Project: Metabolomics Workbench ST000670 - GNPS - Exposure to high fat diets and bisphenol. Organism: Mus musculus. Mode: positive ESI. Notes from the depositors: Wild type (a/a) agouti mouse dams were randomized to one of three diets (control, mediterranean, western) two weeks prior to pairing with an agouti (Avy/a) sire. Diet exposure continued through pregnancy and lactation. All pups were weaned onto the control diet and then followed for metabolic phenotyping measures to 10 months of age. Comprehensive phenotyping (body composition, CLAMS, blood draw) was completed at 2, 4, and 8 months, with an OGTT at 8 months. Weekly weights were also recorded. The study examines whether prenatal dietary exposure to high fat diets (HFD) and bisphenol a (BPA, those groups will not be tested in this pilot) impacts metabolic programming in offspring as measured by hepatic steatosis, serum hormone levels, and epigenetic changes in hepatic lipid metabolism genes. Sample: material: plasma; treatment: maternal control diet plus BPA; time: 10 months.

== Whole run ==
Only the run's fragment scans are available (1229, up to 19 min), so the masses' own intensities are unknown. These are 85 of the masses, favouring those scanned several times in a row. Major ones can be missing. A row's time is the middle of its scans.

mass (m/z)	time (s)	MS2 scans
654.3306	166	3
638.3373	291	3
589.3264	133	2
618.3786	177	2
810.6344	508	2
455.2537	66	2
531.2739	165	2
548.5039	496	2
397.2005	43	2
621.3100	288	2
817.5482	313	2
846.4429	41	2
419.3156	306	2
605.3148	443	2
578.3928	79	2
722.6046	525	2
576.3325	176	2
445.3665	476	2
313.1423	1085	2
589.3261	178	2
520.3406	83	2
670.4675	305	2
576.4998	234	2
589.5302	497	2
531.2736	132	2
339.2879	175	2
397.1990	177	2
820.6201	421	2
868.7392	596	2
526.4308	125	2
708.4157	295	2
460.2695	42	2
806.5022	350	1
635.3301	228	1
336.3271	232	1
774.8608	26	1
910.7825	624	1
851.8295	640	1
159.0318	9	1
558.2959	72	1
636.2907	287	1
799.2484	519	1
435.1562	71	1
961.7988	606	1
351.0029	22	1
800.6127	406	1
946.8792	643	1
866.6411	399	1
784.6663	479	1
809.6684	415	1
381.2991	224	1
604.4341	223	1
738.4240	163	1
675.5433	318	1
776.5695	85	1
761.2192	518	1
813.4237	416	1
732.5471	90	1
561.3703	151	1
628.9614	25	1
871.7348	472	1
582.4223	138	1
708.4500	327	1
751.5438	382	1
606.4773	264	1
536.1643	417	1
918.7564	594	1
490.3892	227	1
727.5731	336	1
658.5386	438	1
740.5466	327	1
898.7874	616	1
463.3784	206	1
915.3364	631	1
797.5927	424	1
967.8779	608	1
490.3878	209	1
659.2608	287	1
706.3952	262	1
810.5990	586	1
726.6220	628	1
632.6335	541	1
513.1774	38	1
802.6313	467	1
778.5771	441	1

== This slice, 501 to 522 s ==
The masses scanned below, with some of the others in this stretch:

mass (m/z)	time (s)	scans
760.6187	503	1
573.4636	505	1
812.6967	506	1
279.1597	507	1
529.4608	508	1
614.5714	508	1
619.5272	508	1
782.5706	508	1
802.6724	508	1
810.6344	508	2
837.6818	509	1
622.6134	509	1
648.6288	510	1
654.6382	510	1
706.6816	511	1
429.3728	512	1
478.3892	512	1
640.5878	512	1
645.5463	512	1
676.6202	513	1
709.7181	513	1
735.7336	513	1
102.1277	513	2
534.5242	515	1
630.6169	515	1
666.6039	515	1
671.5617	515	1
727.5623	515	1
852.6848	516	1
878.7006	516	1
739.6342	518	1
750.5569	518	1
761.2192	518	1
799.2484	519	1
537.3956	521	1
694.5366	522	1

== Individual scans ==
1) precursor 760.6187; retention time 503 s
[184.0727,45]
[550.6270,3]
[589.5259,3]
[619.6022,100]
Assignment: Tentative composition C43H87NO7P+. Confidence 0.82. Class: Glycerophospholipids.
Peak assignments: 184.0727 = C5H15NO4P+; 619.6022 = C41H79O3+

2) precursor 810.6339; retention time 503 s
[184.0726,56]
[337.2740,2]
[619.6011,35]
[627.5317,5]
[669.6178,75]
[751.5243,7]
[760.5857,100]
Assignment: Tentative composition C47H89NO7P+. Confidence 0.80. Class: Glycerophospholipids. A better scan would help confirm this.
Peak assignments: 184.0726 = C5H15NO4P+; 619.6011 = C41H79O3+; 627.5317 = C41H71O4+; 669.6178 = C45H81O3+

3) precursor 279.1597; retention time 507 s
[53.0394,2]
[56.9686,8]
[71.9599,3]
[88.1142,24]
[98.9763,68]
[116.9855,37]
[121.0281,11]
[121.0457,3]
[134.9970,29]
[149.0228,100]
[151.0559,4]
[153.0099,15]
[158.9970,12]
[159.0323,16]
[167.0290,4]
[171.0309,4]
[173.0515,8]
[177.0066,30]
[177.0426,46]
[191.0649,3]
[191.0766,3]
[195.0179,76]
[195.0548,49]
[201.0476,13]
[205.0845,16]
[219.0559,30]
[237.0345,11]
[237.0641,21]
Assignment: C16H23O4+; most likely C16H22O4 as [M+H]+. No structure assigned. Some main peaks are unassigned, so the spectrum may be mixed.

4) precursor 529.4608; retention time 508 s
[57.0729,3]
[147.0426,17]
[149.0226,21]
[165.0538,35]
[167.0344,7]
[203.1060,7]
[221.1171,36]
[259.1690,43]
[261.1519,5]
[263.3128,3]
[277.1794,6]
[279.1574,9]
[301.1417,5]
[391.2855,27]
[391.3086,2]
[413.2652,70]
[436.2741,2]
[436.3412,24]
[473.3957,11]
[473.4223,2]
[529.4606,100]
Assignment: Ion formula C35H61O3+; adduct and structure open. A better scan would help confirm this.

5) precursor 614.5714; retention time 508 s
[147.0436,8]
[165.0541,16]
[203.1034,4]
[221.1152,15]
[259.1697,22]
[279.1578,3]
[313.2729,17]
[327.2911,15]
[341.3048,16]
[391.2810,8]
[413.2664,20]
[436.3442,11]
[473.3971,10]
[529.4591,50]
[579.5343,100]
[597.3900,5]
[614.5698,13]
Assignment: Tentative composition C37H76NO5+.
Peak assignments: 313.2729 = C19H37O3+; 327.2911 = C20H39O3+; 341.3048 = C21H41O3+; 579.5343 = C37H71O4+ loss of H2O + NH3; 614.5698 = C37H76NO5+ precursor

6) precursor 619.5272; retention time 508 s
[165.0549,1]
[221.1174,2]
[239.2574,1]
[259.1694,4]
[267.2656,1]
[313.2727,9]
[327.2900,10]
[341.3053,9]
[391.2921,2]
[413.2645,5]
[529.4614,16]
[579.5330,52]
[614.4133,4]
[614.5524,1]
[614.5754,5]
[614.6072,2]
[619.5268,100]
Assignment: Tentative composition C37H72NaO5+.
Peak assignments: 313.2727 = C19H37O3+; 327.2900 = C20H39O3+; 341.3053 = C21H41O3+; 619.5268 = C37H72NaO5+ precursor

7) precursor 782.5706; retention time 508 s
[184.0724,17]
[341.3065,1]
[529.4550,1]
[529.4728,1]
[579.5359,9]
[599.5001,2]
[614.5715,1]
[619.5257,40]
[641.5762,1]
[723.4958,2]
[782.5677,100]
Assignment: C44H81NO8P+; most likely C44H80NO8P as [M+H]+. No structure assigned. Confidence 0.76.
Peak assignments: 184.0724 = C5H15NO4P+; 579.5359 = C37H71O4+; 619.5257 = C39H71O5+; 723.4958 = C41H72O8P+ loss of C3H9N; 782.5677 = C44H81NO8P+ precursor

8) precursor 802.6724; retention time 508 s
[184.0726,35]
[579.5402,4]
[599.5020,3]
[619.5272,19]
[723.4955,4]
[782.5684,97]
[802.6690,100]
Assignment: Tentative composition C46H93NO7P+.

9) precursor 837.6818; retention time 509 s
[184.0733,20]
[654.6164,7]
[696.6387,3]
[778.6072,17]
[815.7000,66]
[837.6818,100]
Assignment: Tentative composition C47H95N2NaO6P+.

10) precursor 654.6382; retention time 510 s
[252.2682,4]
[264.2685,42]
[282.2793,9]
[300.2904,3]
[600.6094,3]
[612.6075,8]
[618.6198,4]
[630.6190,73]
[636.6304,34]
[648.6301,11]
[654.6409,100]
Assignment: Tentative composition C41H84NO4+. Confidence 0.77. Class: Sphingolipids.
Peak assignments: 252.2682 = C17H34N+; 264.2685 = C18H34N+; 282.2793 = C18H36NO+; 300.2904 = C18H38NO2+; 618.6198 = C41H80NO2+ loss of 2 H2O; 636.6304 = C41H82NO3+ loss of H2O; 654.6409 = C41H84NO4+ precursor

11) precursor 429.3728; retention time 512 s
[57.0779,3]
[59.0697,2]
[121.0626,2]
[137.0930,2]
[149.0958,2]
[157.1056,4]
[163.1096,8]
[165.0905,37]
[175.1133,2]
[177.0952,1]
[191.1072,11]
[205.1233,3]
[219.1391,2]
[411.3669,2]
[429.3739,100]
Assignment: Ion formula C29H49O2+; adduct and structure open. Confidence 0.99.
Peak assignments: 149.0958 = C10H13O+; 165.0905 = C10H13O2+; 191.1072 = C12H15O2+; 205.1233 = C13H17O2+; 219.1391 = C14H19O2+; 429.3739 = C29H49O2+ precursor

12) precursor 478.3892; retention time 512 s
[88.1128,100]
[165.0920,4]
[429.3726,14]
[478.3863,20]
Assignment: Tentative composition C29H52NO4+. Confidence 0.85.
Peak assignments: 88.1128 = C5H14N+; 165.0920 = C10H13O2+; 478.3863 = C29H52NO4+ precursor

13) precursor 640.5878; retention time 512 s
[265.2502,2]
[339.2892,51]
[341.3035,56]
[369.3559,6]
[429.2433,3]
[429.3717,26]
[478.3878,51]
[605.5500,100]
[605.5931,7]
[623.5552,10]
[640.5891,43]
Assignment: DG 18:0_18:1, C39H74O5, [M+NH4]+; diacylglycerol by its class-specific fragments.
Peak assignments: 339.2892 = C21H39O3+; 341.3035 = C21H41O3+; 605.5500 = C39H73O4+ loss of H2O + NH3; 640.5891 = C39H78NO5+ precursor

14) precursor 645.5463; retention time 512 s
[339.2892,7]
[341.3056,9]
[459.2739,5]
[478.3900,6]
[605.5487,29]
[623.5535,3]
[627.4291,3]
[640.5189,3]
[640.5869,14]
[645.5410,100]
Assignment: Appears at about the same time as scan 13, and together they fit one molecule, C39H74O5, as [M+NH4]+ there and [M+Na]+ here. That would make the ion C39H74NaO5+.
Peak assignments: 339.2892 = C21H39O3+; 341.3056 = C21H41O3+; 645.5410 = C39H74NaO5+ precursor

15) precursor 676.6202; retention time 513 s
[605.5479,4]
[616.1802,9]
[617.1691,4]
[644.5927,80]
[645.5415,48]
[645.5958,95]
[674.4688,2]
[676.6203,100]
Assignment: Reads as inorganic or metal-containing ion. Confidence 0.80.

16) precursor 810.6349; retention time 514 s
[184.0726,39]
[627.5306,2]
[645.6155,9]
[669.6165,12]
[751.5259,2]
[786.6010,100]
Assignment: Tentative composition C47H89NO7P+.

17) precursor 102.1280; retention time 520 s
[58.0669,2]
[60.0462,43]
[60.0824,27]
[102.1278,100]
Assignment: Tentative composition C6H16N+.

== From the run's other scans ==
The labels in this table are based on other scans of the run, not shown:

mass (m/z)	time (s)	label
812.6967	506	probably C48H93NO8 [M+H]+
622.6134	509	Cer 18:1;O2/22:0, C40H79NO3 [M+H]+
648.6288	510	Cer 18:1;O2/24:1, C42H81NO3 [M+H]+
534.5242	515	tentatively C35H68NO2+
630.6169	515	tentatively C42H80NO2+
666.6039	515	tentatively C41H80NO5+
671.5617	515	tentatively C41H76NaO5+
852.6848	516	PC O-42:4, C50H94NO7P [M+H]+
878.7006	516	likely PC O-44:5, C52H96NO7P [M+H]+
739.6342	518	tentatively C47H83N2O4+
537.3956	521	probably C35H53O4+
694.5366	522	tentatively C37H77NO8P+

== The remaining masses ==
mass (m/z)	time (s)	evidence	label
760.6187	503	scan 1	tentatively C43H87NO7P+
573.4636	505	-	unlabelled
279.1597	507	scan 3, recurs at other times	probably C16H22O4 [M+H]+ (the spectrum may be mixed) (perhaps background, or a peak's tail)
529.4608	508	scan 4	probably C35H61O3+
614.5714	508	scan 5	tentatively C37H76NO5+
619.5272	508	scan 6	tentatively C37H72NaO5+
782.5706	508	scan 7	probably C44H80NO8P [M+H]+
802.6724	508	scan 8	tentatively C46H93NO7P+
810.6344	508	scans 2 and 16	tentatively C47H89NO7P+
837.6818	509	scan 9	tentatively C47H95N2NaO6P+
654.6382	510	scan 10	tentatively C41H84NO4+
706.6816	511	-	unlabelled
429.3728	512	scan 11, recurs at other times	C29H49O2+ (perhaps background, or a peak's tail)
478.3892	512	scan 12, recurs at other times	tentatively C29H52NO4+ (perhaps background, or a peak's tail)
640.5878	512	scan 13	DG 18:0_18:1, C39H74O5 [M+NH4]+
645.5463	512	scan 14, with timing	probably [M+Na]+ of the molecule that gives 640.5878 (DG 18:0_18:1)
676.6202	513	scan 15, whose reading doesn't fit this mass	unlabelled
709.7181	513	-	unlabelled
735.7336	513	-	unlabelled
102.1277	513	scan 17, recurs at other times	tentatively C6H16N+ (perhaps background, or a peak's tail)
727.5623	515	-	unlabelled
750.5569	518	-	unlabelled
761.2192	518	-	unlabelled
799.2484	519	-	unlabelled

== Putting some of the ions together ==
- At 512 s, 2 masses probably come from one molecule, DG 18:0_18:1 (C39H74O5): 640.5878 [M+NH4]+ and 645.5463 [M+Na]+.